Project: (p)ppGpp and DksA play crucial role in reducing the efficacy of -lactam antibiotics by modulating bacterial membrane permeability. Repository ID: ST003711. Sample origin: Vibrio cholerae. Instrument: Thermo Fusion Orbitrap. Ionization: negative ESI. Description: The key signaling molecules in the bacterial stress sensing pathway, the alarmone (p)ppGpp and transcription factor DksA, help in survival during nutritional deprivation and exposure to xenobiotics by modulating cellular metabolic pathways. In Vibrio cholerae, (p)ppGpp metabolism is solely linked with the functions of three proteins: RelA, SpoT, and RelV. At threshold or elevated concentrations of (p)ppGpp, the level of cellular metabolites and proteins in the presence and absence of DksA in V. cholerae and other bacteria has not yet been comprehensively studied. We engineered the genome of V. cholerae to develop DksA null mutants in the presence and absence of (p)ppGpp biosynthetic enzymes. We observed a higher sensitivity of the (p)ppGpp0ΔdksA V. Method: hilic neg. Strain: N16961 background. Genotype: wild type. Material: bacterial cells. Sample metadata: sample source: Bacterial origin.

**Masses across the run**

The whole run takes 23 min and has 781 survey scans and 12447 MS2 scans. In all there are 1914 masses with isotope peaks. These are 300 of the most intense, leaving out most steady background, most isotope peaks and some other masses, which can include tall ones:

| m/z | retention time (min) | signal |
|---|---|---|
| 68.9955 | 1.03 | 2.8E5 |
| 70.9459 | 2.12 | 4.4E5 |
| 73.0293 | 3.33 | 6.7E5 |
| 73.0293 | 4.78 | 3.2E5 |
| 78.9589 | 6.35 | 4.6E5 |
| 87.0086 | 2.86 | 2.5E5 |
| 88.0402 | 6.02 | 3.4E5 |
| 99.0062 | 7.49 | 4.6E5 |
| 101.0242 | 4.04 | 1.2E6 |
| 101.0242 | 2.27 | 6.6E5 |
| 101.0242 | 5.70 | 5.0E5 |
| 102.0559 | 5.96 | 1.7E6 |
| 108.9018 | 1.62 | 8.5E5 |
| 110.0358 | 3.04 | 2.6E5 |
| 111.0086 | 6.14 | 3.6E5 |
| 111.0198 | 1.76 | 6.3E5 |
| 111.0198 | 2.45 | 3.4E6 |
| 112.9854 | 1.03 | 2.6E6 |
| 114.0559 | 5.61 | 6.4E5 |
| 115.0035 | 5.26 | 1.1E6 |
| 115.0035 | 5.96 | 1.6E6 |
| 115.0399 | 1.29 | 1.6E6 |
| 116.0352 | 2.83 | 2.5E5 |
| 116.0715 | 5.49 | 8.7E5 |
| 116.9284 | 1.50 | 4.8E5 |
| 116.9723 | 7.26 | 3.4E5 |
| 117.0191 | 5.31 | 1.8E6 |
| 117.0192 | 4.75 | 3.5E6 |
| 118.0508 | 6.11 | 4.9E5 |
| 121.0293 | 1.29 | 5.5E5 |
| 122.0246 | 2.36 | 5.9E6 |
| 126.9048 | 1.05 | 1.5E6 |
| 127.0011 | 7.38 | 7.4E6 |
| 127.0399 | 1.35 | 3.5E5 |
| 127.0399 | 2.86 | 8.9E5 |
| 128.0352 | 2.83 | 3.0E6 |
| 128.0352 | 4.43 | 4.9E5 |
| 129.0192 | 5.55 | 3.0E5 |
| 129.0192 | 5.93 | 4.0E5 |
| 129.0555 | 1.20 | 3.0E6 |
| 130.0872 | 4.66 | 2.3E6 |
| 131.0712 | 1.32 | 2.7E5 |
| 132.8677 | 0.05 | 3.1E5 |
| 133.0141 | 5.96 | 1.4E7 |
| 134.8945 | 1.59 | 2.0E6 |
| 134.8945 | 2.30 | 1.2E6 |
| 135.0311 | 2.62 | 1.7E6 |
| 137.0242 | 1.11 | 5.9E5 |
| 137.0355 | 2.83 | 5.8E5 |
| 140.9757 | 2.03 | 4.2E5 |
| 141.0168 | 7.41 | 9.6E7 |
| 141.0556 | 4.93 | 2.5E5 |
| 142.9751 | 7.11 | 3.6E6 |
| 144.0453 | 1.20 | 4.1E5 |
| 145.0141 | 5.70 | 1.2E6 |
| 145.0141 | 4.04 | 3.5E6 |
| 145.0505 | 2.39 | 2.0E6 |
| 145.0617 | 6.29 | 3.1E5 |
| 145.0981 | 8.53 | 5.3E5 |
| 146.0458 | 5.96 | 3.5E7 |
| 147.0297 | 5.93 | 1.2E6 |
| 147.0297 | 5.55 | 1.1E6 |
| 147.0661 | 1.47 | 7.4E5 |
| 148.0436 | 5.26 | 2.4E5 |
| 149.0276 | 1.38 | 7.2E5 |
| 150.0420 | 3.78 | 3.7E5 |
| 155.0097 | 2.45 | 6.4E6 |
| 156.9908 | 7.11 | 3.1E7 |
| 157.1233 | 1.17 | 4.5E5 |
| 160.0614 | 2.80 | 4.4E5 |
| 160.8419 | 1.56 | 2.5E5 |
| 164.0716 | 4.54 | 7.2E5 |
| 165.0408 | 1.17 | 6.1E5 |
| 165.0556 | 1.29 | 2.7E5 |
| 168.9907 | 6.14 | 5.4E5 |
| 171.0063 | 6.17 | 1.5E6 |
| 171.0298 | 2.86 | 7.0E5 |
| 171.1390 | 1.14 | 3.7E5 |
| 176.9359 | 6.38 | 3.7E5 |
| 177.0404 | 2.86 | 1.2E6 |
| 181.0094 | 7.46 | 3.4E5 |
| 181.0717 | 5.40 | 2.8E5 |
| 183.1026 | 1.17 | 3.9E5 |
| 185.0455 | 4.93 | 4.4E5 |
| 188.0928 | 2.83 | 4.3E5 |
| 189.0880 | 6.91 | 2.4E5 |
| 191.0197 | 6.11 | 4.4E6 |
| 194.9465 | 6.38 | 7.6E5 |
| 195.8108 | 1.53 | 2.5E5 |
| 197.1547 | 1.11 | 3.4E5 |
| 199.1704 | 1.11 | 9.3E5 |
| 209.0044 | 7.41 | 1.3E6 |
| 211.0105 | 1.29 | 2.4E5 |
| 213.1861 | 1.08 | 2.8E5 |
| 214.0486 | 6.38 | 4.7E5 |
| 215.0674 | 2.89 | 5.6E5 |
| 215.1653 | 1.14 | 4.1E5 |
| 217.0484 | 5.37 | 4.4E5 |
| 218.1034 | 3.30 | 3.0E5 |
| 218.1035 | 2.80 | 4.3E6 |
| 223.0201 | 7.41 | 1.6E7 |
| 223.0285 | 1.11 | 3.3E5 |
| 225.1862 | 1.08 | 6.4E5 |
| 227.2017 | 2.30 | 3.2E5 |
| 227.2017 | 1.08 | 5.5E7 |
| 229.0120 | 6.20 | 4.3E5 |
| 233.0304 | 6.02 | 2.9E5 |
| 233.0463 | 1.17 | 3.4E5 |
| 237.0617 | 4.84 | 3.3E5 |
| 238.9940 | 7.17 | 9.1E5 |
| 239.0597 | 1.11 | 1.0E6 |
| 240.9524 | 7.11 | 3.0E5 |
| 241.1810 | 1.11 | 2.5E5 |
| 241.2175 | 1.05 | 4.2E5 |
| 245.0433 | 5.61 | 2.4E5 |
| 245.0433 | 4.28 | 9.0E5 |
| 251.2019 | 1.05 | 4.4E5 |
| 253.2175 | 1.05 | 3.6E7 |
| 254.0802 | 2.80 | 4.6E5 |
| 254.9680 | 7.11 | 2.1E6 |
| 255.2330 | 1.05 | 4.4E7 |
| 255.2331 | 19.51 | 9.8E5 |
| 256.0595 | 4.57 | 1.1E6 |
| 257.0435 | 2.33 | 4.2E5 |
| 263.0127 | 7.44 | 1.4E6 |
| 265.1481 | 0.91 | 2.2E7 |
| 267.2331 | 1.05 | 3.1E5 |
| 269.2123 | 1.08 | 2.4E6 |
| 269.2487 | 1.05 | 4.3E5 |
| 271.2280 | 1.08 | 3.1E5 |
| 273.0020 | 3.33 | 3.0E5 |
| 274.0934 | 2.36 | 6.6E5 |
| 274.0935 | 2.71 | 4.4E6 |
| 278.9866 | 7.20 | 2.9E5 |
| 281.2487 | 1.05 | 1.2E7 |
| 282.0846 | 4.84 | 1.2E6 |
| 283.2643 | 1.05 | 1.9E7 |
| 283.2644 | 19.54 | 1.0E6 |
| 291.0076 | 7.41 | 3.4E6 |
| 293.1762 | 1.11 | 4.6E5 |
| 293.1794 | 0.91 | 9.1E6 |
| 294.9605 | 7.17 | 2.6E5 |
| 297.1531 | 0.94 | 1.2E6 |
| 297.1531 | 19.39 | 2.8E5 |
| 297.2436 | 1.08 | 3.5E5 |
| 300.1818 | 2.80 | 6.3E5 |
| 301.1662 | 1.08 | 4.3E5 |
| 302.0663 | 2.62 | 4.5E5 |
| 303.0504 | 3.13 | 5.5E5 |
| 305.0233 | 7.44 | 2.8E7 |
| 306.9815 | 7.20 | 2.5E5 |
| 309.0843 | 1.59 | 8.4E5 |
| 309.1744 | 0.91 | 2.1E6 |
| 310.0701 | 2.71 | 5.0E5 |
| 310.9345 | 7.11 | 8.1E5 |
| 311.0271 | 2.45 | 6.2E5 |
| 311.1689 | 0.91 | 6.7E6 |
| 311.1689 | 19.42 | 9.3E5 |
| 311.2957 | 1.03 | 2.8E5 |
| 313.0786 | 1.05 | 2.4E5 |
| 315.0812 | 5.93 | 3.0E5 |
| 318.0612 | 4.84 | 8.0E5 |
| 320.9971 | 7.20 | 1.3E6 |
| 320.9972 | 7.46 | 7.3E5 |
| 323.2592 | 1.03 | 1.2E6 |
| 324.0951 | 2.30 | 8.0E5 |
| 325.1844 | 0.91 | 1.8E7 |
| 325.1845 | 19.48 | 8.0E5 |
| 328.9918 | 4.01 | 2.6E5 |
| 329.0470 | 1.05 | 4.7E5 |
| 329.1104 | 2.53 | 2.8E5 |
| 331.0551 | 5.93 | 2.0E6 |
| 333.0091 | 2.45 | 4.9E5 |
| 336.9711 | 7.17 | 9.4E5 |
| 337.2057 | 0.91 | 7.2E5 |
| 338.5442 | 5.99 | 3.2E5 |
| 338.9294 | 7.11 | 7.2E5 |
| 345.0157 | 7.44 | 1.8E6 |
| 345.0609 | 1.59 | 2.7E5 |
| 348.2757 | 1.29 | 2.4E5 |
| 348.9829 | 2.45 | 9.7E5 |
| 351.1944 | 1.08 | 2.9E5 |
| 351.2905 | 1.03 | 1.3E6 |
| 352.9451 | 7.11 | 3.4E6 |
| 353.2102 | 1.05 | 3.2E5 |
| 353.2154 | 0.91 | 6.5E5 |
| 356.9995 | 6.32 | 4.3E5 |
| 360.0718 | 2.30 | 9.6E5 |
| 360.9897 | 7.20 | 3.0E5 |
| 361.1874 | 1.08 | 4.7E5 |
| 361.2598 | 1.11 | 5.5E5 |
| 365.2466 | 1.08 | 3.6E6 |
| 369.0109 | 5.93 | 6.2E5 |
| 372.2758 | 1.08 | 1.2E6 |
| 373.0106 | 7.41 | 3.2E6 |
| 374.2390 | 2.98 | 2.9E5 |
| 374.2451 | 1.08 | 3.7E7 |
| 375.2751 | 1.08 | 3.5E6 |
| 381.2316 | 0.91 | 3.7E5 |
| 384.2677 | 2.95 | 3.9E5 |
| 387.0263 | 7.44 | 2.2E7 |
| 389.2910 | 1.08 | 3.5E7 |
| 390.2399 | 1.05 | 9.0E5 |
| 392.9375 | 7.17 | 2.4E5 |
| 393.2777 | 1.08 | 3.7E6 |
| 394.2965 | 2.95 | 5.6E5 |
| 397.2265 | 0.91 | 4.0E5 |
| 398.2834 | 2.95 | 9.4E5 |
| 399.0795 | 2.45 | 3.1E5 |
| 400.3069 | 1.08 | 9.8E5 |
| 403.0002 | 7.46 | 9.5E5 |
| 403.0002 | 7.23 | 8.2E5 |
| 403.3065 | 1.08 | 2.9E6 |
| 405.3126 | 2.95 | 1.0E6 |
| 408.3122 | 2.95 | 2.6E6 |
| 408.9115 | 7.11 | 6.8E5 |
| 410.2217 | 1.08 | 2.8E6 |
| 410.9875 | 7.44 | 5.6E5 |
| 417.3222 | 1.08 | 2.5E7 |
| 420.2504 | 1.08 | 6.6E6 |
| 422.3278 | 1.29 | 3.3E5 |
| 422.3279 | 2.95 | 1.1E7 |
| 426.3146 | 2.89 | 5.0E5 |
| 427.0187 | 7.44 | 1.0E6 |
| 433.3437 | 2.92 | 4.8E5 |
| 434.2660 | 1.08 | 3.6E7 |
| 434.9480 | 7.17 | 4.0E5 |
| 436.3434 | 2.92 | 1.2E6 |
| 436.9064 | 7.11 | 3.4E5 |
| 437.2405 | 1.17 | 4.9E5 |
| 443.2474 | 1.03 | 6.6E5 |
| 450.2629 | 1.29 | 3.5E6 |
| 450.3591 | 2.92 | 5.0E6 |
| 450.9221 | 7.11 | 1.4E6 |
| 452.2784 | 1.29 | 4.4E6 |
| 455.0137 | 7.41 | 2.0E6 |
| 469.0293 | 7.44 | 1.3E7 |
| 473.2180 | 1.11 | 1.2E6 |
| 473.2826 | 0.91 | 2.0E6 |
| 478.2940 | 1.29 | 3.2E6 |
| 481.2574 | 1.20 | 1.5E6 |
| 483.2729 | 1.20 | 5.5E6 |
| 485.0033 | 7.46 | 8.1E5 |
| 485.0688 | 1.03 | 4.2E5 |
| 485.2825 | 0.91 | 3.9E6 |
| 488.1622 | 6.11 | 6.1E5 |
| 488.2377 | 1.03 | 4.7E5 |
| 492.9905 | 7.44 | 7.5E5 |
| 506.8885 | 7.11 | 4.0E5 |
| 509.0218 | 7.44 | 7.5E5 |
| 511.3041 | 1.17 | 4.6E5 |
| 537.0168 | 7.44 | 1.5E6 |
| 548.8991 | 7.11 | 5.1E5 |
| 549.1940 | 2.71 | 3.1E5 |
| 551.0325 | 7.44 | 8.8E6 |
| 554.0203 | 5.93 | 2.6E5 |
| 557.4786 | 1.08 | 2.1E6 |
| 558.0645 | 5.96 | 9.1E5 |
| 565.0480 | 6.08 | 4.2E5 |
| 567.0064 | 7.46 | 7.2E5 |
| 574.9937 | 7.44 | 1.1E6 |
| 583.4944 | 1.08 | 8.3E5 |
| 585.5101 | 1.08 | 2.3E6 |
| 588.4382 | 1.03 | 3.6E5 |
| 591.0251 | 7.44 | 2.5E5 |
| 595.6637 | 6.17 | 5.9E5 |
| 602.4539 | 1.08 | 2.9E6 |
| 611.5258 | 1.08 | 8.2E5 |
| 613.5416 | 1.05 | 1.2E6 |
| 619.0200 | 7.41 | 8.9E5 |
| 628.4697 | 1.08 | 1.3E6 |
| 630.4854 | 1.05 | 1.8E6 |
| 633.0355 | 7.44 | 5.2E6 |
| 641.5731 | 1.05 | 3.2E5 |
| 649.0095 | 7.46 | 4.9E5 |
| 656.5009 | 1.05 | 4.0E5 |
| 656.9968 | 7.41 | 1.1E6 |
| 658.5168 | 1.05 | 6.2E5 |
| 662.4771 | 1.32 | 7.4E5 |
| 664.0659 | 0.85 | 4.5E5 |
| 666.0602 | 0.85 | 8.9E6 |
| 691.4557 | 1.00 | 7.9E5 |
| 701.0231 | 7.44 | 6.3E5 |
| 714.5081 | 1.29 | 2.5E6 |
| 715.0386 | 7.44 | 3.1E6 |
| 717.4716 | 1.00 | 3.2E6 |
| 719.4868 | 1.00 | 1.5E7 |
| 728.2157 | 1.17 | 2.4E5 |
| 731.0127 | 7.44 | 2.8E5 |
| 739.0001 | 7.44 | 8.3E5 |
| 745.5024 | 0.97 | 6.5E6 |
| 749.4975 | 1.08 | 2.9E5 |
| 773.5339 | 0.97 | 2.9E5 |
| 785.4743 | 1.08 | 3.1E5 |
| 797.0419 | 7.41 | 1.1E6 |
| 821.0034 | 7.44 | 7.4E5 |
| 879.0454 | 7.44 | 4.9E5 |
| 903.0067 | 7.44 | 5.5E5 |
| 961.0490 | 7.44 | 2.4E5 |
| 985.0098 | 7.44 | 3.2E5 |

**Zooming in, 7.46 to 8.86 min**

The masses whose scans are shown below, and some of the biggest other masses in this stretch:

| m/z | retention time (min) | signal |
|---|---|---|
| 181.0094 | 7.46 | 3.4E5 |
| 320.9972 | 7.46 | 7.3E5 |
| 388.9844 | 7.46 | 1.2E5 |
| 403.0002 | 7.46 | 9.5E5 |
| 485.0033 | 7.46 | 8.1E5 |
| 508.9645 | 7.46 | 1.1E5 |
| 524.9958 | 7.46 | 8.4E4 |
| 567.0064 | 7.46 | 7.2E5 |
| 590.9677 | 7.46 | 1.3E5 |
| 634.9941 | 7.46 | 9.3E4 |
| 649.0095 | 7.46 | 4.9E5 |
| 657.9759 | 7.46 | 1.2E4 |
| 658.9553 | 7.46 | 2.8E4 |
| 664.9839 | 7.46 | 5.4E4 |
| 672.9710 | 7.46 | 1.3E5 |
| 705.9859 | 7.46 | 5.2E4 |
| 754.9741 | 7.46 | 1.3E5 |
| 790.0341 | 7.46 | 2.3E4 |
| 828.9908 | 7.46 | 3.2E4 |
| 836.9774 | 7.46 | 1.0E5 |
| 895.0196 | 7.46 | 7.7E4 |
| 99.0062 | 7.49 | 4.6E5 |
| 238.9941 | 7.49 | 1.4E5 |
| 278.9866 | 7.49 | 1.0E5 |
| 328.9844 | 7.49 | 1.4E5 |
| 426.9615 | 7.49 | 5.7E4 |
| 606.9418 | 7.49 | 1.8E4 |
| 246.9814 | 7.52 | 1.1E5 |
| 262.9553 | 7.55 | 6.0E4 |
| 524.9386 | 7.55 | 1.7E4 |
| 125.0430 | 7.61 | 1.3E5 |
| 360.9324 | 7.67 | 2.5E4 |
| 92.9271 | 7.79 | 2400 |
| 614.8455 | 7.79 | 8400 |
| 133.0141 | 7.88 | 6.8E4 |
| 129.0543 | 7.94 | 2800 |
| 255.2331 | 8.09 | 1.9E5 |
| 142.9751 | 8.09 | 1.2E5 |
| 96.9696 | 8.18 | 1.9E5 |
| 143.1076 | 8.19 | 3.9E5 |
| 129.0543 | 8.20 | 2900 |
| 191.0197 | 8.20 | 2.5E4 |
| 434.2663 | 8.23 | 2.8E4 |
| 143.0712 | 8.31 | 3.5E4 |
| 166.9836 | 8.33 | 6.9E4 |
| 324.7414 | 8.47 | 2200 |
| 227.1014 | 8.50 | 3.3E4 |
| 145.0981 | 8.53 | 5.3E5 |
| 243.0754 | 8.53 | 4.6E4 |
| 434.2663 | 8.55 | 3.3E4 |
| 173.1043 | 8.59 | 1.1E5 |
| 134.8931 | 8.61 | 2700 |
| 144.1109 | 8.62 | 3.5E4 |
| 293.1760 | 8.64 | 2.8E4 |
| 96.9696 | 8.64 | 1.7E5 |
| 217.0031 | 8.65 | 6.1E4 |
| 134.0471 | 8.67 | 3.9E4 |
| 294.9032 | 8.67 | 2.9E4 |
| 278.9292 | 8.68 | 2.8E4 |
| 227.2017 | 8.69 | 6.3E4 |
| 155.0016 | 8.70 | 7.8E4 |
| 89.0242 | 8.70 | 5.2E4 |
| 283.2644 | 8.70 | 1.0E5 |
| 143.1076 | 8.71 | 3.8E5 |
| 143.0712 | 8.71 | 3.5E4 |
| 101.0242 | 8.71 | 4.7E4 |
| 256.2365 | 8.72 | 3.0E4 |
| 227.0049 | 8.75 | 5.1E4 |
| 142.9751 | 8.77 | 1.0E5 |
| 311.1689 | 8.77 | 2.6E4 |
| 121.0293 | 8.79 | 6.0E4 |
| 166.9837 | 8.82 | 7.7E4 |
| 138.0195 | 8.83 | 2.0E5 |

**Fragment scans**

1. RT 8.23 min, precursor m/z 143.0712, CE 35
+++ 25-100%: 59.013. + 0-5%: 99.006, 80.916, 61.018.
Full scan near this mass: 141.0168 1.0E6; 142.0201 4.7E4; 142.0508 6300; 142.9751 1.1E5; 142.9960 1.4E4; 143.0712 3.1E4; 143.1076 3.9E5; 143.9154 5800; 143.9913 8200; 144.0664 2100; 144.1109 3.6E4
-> Likely formula C7H12O3 ([M-H]-, ion C7H11O3-). Confidence 0.70. The spectrum may be mixed.
Peaks: 59.013 C2H3O2- loss of C5H8O

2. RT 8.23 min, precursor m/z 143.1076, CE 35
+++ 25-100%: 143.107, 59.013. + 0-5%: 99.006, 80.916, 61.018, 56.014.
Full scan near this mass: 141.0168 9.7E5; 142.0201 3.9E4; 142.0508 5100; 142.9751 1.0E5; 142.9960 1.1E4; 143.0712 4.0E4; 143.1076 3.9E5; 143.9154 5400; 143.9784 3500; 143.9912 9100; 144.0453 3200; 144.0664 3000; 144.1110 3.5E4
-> Likely formula C8H16O2 ([M-H]-, ion C8H15O2-). Confidence 0.85.
Peaks: 59.013 C2H3O2- loss of C6H12; 143.107 C8H15O2- precursor
Chance of each structure for C8H16O2 [M-H]-: octanoate, CCCCCCCC(=O)O, p=0.27; Hexyl acetate, CCCCCCOC(C)=O, p=0.06; other, p=0.67

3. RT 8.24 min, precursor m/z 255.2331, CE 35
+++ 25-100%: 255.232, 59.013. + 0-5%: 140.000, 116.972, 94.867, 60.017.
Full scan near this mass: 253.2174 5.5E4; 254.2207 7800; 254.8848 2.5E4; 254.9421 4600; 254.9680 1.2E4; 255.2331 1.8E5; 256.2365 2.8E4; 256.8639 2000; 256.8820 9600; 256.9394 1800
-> Likely formula C16H32O2 ([M-H]-, ion C16H31O2-). Confidence 0.73.
Peaks: 59.013 C2H3O2- loss of C14H28; 255.232 C16H31O2- precursor
Chance of each structure for C16H32O2 [M-H]-: Tetradecyl acetate, CCCCCCCCCCCCCCOC(C)=O, p=0.25; tetradecan-2-yl acetate, CCCCCCCCCCCCC(C)OC(C)=O, p=0.04; tetradecan-7-yl acetate, CCCCCCCC(CCCCCC)OC(C)=O, p=0.03; other, p=0.68

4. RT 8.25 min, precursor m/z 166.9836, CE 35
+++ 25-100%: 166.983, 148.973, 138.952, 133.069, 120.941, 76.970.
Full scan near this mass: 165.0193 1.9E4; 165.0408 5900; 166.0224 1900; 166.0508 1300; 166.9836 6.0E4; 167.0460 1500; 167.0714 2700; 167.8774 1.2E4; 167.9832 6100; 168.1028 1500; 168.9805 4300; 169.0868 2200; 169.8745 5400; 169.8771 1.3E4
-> Likely inorganic or metal-containing ion. Confidence 0.80.

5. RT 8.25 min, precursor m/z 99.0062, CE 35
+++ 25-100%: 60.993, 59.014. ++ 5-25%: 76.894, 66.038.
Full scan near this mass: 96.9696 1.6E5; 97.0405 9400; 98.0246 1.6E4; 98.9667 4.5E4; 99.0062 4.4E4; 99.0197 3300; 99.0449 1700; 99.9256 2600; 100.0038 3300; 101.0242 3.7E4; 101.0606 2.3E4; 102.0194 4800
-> Likely salt cluster ion: C2H4O3Na-. A better scan would help confirm this. Confidence 0.95. The spectrum may be mixed.

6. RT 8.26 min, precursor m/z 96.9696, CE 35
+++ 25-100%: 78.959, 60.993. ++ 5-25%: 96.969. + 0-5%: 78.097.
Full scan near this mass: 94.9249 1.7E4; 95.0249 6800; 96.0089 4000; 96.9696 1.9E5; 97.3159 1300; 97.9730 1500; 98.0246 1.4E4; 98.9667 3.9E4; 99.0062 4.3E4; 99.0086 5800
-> Best ion formula, uncertain: CH2ClO3-. A better scan would help confirm this. Confidence 0.83.
Peaks: 60.993 CHO3- loss of HCl; 78.959 CClO2- loss of H2O; 96.969 CH2ClO3- precursor

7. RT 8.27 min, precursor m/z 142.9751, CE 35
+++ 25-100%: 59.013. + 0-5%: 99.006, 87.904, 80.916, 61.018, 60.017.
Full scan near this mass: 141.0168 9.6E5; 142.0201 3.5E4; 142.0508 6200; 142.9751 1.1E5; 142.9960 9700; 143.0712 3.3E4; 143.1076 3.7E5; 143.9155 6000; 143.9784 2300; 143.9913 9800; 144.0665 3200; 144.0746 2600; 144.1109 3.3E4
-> Best ion formula, uncertain: C2H4ClO5-. This ion alone may not settle the call. Confidence 0.68. The spectrum may be mixed.

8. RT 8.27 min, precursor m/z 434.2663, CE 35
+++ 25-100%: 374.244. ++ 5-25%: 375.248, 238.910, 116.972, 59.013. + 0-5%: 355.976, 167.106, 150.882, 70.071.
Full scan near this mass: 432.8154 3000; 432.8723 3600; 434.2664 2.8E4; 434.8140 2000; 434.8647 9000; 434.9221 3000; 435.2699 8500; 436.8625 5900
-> Likely formula C21H33N3O3 ([M+CH3COO]-, ion C23H36N3O5-). Confidence 0.77. Class: Benzene and substituted derivatives.
Peaks: 59.013 C2H3O2-; 374.244 C21H32N3O3- loss of C2H4O2
Chance of each structure for C21H33N3O3 [M+CH3COO]-: CC(C)(C)C(=O)Nc1cc(NC(=O)C(C)(C)C)cc(NC(=O)C(C)(C)C)c1, p=0.41; N-[3,5-bis(3-methylbutanoylamino)phenyl]-3-methylbutanamide, CC(C)CC(=O)Nc1cc(NC(=O)CC(C)C)cc(NC(=O)CC(C)C)c1, p=0.04; other, p=0.55

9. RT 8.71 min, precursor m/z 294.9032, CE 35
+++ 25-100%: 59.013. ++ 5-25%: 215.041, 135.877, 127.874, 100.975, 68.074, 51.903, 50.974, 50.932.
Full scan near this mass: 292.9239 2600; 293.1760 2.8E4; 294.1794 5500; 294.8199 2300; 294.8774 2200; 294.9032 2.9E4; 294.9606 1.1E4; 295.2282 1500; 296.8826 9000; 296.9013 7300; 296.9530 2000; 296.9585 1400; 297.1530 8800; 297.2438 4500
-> Likely salt cluster ion: C4H6O8ClK2-. A better scan would help confirm this. Confidence 0.95.

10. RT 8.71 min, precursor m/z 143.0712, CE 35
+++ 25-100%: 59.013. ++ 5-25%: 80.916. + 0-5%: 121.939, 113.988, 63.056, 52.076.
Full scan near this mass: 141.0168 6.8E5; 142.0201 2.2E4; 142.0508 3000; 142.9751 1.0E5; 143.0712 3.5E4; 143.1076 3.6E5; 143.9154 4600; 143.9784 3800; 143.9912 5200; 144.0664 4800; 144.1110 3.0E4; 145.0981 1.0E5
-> Likely formula C7H12O3 ([M-H]-, ion C7H11O3-). Confidence 0.72. The spectrum may be mixed.
Peaks: 59.013 C2H3O2- loss of C5H8O

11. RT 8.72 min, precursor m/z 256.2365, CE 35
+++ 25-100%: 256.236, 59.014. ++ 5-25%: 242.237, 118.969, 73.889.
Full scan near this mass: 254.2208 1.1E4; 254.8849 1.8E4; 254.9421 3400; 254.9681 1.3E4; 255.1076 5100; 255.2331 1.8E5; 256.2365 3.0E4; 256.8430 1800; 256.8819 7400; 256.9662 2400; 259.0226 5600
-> Likely formula C16H32O2 ([M-H]-, ion C16H31O2-). What was isolated is the M+1 isotope of that ion. Confidence 0.74.

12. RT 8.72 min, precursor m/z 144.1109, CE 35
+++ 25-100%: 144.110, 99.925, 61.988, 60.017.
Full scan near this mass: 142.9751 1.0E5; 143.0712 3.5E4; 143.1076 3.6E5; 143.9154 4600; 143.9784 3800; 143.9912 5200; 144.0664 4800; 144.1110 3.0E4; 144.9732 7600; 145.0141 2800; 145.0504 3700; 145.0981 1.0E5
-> Best ion formula, uncertain: C8H15O2-. What was isolated is the M+1 isotope of that ion.

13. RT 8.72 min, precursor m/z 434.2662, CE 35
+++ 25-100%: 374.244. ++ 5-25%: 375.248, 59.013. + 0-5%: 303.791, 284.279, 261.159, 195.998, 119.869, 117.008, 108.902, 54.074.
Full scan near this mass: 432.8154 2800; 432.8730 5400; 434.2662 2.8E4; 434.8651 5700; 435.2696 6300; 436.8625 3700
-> Best ion formula, uncertain: C23H36N3O5-. A better scan would help confirm this. Confidence 0.88.
Peaks: 59.013 C2H3O2-; 374.244 C21H32N3O3- loss of C2H4O2

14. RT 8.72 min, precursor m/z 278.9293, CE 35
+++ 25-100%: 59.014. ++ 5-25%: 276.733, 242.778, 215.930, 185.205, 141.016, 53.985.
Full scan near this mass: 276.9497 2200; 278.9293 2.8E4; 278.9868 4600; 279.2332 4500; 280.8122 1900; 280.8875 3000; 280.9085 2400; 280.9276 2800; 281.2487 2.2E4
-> Likely salt cluster ion: C4H6O8ClNaK-. A better scan would help confirm this. Confidence 0.95.

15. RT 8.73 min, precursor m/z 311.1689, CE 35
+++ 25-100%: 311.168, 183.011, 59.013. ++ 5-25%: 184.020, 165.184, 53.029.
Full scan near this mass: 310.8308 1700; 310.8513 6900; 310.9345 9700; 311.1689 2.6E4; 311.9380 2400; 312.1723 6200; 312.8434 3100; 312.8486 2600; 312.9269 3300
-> Likely formula C17H28O3S ([M-H]-, ion C17H27O3S-). Confidence 0.89. Class: Benzene and substituted derivatives. A better scan would help confirm this.
Peaks: 59.013 C2H3O2-; 183.011 C8H7O3S- loss of C9H20; 184.020 C8H8O3S-•; 311.168 C17H27O3S- precursor
Chance of each structure for C17H28O3S [M-H]-: 4-undecan-3-ylbenzenesulfonic acid, CCCCCCCCC(CC)c1ccc(S(=O)(=O)O)cc1, p=0.05; C11-LAS, CCCCCCC(CCCC)c1ccc(S(=O)(=O)O)cc1, p=0.05; 4-undecan-4-ylbenzenesulfonic acid, CCCCCCCC(CCC)c1ccc(S(=O)(=O)O)cc1 (in silico), p=0.03; 4-undecylbenzenesulfonic acid, CCCCCCCCCCCc1ccc(S(=O)(=O)O)cc1, p=0.03; other, p=0.84

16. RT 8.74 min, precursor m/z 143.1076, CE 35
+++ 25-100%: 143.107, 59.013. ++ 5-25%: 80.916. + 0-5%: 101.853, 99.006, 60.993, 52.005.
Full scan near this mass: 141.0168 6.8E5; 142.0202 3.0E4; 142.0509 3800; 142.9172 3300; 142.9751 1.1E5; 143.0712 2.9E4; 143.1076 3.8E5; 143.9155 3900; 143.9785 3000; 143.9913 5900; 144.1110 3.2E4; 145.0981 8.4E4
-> Likely formula C8H16O2 ([M-H]-, ion C8H15O2-). Confidence 0.79.
Peaks: 59.013 C2H3O2- loss of C6H12; 143.107 C8H15O2- precursor
Chance of each structure for C8H16O2 [M-H]-: octanoate, CCCCCCCC(=O)O, p=0.33; Hexyl acetate, CCCCCCOC(C)=O, p=0.04; other, p=0.63

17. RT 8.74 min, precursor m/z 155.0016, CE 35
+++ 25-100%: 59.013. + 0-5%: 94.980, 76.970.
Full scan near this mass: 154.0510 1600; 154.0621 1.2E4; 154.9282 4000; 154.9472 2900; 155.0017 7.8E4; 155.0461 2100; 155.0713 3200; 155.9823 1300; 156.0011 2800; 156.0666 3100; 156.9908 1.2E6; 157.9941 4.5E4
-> Best ion formula, uncertain: C3H7O5S-. This spectrum alone may not be enough to confirm it. Confidence 0.79.
Peaks: 59.013 C2H3O2- loss of CH4O3S
Chance of each structure for C3H8O5S [M-H]-: LLQ, O=S(=O)(O)CC(O)CO, p=0.45; 2,2-dihydroxypropane-1-sulfonic acid, CC(O)(O)CS(=O)(=O)O, p=0.03; other, p=0.52

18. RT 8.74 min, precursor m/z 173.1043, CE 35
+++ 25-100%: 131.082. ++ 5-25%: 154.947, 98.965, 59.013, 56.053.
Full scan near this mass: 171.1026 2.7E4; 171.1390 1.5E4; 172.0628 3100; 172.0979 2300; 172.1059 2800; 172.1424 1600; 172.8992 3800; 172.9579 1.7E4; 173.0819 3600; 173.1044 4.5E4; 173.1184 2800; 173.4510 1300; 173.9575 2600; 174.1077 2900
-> Tentatively Arginine, NC(N)=NCCCC(N)C(=O)O (C6H14N4O2, [M-H]-). Confidence 0.65. Class: Carboxylic acids and derivatives.
Peaks: 59.013 C2H3O2- loss of C4H10N4; 131.082 C5H11N2O2- loss of CH2N2
Chance of each structure for C6H14N4O2 [M-H]-: Arginine, NC(N)=NCCCC(N)C(=O)O, p=0.65; other, p=0.35

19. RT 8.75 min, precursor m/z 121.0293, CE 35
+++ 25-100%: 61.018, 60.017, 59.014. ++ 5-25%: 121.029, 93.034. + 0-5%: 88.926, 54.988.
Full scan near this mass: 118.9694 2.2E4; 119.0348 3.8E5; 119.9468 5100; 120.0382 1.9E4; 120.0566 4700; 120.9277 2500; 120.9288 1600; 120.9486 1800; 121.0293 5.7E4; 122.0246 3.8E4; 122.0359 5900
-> Likely formula C7H6O2 ([M-H]-, ion C7H5O2-).

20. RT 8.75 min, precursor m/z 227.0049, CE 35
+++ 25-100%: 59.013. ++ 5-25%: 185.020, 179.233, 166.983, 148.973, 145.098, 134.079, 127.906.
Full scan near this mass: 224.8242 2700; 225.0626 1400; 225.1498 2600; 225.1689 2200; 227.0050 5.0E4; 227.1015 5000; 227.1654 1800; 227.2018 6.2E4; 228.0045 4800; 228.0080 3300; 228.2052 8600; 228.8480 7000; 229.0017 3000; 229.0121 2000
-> Ranked ion formulas (unconfirmed): C6H11O5S2-, score 0.25. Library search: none. The spectrum may be mixed.

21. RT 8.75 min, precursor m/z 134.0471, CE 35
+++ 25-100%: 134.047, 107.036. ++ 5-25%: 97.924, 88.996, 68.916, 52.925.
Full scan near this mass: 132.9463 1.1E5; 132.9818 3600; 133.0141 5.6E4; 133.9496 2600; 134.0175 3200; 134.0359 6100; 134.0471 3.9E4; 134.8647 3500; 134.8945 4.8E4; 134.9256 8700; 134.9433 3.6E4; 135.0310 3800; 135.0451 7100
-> Ion formula C5H4N5-; adduct and structure open. A better scan would help confirm this.

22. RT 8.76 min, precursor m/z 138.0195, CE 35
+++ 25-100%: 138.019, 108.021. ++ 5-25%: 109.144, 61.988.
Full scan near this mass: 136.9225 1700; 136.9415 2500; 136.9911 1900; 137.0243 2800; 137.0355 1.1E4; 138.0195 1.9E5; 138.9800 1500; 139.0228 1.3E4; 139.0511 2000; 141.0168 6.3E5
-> Ion formula C6H4NO3-; adduct and structure open.

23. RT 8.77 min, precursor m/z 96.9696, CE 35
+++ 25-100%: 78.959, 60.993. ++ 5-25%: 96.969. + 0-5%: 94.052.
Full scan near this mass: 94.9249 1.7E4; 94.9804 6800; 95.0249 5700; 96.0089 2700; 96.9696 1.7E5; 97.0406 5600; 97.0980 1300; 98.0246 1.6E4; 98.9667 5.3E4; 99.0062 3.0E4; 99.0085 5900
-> Best ion formula, uncertain: CH2ClO3-. A better scan would help confirm this. Confidence 0.83.
Peaks: 60.993 CHO3- loss of HCl; 78.959 CClO2- loss of H2O; 96.969 CH2ClO3- precursor

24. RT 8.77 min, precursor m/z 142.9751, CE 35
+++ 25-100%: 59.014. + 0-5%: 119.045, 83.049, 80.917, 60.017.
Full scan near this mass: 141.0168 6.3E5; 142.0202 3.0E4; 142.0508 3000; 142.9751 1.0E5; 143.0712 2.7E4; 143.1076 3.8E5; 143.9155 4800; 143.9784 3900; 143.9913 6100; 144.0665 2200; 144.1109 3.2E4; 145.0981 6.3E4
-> Best ion formula, uncertain: C2H4ClO5-. This ion alone may not settle the call. Confidence 0.73. The spectrum may be mixed.

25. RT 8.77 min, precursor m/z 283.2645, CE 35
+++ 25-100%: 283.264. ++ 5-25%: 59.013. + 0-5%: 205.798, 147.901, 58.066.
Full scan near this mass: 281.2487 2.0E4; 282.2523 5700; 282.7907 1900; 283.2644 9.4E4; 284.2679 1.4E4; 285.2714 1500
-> Best ion formula, uncertain: C18H35O2-.

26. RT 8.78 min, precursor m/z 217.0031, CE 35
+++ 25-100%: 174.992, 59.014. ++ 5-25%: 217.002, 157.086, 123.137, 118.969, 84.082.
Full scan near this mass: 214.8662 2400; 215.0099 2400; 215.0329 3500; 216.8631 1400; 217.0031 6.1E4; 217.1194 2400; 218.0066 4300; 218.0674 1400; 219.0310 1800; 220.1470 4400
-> Neutral losses: C2H2O to 174.992. Formula: undetermined. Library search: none.

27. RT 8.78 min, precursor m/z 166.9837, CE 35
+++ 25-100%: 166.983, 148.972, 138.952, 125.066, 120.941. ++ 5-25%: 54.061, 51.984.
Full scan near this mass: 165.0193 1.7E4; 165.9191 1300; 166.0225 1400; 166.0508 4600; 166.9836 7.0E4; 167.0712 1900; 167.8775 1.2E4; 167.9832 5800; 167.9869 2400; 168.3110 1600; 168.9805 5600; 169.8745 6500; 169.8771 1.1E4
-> Likely inorganic or metal-containing ion. A better scan would help confirm this. Confidence 0.78.

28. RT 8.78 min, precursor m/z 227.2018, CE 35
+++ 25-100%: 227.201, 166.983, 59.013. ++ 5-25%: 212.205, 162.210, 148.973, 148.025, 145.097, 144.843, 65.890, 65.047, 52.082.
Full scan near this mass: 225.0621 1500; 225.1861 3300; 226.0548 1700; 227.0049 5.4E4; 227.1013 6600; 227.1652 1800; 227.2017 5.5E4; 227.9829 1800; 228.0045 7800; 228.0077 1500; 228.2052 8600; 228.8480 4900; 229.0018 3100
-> Likely formula C14H28O2 ([M-H]-, ion C14H27O2-). A better scan would help confirm this. Confidence 0.71. The spectrum may be mixed.
Peaks: 59.013 C2H3O2- loss of C12H24; 227.201 C14H27O2- precursor
Chance of each structure for C14H28O2 [M-H]-: Dodecyl acetate, CCCCCCCCCCCCOC(C)=O, p=0.22; other, p=0.78

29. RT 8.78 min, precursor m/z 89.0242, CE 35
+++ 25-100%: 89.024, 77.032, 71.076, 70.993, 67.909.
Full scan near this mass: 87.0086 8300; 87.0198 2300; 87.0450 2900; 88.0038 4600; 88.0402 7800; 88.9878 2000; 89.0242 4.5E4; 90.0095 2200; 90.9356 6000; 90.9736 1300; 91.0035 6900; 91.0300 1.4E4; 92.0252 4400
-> Ion formula C3H5O3-; adduct and structure open. A better scan would help confirm this. Some main peaks are unassigned, so the spectrum may be mixed.

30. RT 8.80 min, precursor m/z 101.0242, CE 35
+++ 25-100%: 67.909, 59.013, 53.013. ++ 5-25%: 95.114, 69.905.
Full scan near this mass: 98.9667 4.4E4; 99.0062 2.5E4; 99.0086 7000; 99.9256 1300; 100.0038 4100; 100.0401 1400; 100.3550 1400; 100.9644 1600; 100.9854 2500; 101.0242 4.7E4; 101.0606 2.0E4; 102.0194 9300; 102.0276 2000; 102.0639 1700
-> Likely formula C4H6O3 ([M-H]-, ion C4H5O3-). A better scan would help confirm this. Confidence 0.88.
Peaks: 59.013 C2H3O2- loss of C2H2O
Chance of each structure for C4H6O3 [M-H]-: 3-hydroxybut-3-enoic Acid, C=C(O)CC(=O)O, p=0.11; other, p=0.89

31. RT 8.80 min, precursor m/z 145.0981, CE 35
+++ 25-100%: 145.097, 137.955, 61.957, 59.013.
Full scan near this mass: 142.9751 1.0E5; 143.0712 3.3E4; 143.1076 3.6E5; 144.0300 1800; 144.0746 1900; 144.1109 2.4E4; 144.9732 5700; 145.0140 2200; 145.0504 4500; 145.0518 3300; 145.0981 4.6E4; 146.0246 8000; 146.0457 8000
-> Best ion formula, uncertain: C6H13N2O2-. Confidence 0.68.
Peaks: 59.013 C2H3O2- loss of C4H10N2; 145.097 C6H13N2O2- precursor

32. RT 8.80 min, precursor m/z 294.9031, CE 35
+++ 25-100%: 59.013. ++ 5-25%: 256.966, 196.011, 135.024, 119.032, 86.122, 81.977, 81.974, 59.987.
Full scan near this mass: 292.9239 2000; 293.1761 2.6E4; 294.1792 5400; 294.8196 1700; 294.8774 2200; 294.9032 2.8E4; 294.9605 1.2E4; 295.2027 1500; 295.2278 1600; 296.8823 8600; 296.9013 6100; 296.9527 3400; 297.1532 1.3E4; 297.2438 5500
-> Likely salt cluster ion: C4H6O8ClK2-. A better scan would help confirm this. Confidence 0.95.

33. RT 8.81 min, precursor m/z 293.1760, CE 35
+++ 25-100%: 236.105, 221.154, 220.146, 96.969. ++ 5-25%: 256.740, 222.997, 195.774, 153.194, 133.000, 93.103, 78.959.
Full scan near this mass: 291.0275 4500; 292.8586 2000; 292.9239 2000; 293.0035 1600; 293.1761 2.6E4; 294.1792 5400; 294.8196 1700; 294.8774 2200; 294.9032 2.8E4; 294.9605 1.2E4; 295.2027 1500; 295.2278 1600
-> Ion formula C17H25O4-; adduct and structure open. A better scan would help confirm this. Confidence 0.98.
Peaks: 220.146 C14H20O2-•; 221.154 C14H21O2- loss of C3H4O2; 236.105 C13H16O4-•

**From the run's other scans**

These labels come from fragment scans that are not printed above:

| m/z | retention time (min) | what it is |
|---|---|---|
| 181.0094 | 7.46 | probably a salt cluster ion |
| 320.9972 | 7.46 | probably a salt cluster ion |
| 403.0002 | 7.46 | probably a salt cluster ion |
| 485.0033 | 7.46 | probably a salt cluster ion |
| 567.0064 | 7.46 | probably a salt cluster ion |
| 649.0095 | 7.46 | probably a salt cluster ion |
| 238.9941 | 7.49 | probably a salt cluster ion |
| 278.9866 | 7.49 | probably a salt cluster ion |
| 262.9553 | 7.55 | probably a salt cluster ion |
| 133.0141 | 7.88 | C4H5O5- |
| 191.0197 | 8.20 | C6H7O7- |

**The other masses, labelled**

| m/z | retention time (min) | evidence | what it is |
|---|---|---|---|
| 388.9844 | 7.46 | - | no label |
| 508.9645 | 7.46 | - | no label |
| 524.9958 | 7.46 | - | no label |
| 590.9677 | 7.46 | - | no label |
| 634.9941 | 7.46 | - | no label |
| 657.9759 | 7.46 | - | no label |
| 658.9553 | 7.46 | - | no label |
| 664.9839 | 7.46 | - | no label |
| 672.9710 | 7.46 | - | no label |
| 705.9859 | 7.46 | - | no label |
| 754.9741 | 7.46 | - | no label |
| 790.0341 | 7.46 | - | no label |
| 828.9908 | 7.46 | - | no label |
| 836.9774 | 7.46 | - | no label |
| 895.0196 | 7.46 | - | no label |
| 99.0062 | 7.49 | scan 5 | probably a salt cluster ion |
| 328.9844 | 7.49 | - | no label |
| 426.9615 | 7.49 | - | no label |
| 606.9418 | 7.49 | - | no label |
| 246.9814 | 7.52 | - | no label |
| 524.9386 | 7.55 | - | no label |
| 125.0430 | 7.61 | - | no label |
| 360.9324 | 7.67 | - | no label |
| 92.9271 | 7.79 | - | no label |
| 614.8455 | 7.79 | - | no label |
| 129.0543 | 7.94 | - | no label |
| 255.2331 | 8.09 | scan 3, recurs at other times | probably C16H32O2 [M-H]- (perhaps background, or a peak's tail) |
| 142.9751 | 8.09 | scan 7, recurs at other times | tentatively C2H4ClO5- (the spectrum may be mixed) (perhaps background, or a peak's tail) |
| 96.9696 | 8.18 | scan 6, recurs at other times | tentatively CH2ClO3- (perhaps background, or a peak's tail) |
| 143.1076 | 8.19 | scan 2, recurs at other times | probably C8H16O2 [M-H]- (perhaps background, or a peak's tail) |
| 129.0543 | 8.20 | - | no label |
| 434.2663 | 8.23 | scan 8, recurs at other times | probably C21H33N3O3 [M+CH3COO]- (perhaps background, or a peak's tail) |
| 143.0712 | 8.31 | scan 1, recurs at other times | probably C7H12O3 [M-H]- (the spectrum may be mixed) (perhaps background, or a peak's tail) |
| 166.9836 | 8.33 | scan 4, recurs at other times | probably an inorganic or metal-containing ion (perhaps background, or a peak's tail) |
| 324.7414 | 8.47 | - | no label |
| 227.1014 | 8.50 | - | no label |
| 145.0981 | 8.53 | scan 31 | tentatively C6H13N2O2- |
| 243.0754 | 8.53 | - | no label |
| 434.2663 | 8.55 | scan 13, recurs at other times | tentatively C23H36N3O5- (perhaps background, or a peak's tail) |
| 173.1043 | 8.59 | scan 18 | tentatively Arginine, C6H14N4O2 [M-H]- |
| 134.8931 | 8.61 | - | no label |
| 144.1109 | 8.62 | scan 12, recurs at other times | perhaps an isotope peak of C8H15O2- (perhaps background, or a peak's tail) |
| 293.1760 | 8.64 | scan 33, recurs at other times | probably C17H25O4- (perhaps background, or a peak's tail) |
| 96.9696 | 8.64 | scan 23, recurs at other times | tentatively CH2ClO3- (perhaps background, or a peak's tail) |
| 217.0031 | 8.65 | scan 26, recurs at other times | no label (perhaps background, or a peak's tail) |
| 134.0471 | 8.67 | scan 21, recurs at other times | probably C5H4N5- (perhaps background, or a peak's tail) |
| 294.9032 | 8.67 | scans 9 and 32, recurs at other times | probably a salt cluster ion (perhaps background, or a peak's tail) |
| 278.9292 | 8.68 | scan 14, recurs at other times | probably a salt cluster ion (perhaps background, or a peak's tail) |
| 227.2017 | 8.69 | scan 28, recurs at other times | probably C14H28O2 [M-H]- (the spectrum may be mixed) (perhaps background, or a peak's tail) |
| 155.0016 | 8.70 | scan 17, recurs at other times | tentatively C3H7O5S- (perhaps background, or a peak's tail) |
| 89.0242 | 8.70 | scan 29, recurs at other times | probably C3H5O3- (the spectrum may be mixed) (perhaps background, or a peak's tail) |
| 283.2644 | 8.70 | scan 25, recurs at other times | tentatively C18H35O2- (perhaps background, or a peak's tail) |
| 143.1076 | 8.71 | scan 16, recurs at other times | probably C8H16O2 [M-H]- (perhaps background, or a peak's tail) |
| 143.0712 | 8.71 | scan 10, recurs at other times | probably C7H12O3 [M-H]- (the spectrum may be mixed) (perhaps background, or a peak's tail) |
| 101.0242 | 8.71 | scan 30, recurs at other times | probably C4H6O3 [M-H]- (perhaps background, or a peak's tail) |
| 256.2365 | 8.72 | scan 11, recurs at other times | perhaps an isotope peak of C16H31O2- (perhaps background, or a peak's tail) |
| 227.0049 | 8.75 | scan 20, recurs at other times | no label (perhaps background, or a peak's tail) |
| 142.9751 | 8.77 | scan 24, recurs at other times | tentatively C2H4ClO5- (the spectrum may be mixed) (perhaps background, or a peak's tail) |
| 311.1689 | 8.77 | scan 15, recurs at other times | probably C17H28O3S [M-H]- (perhaps background, or a peak's tail) |
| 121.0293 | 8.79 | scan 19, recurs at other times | probably C7H6O2 [M-H]- (perhaps background, or a peak's tail) |
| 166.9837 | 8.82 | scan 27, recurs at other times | probably an inorganic or metal-containing ion (perhaps background, or a peak's tail) |
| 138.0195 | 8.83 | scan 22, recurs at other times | probably C6H4NO3- (perhaps background, or a peak's tail) |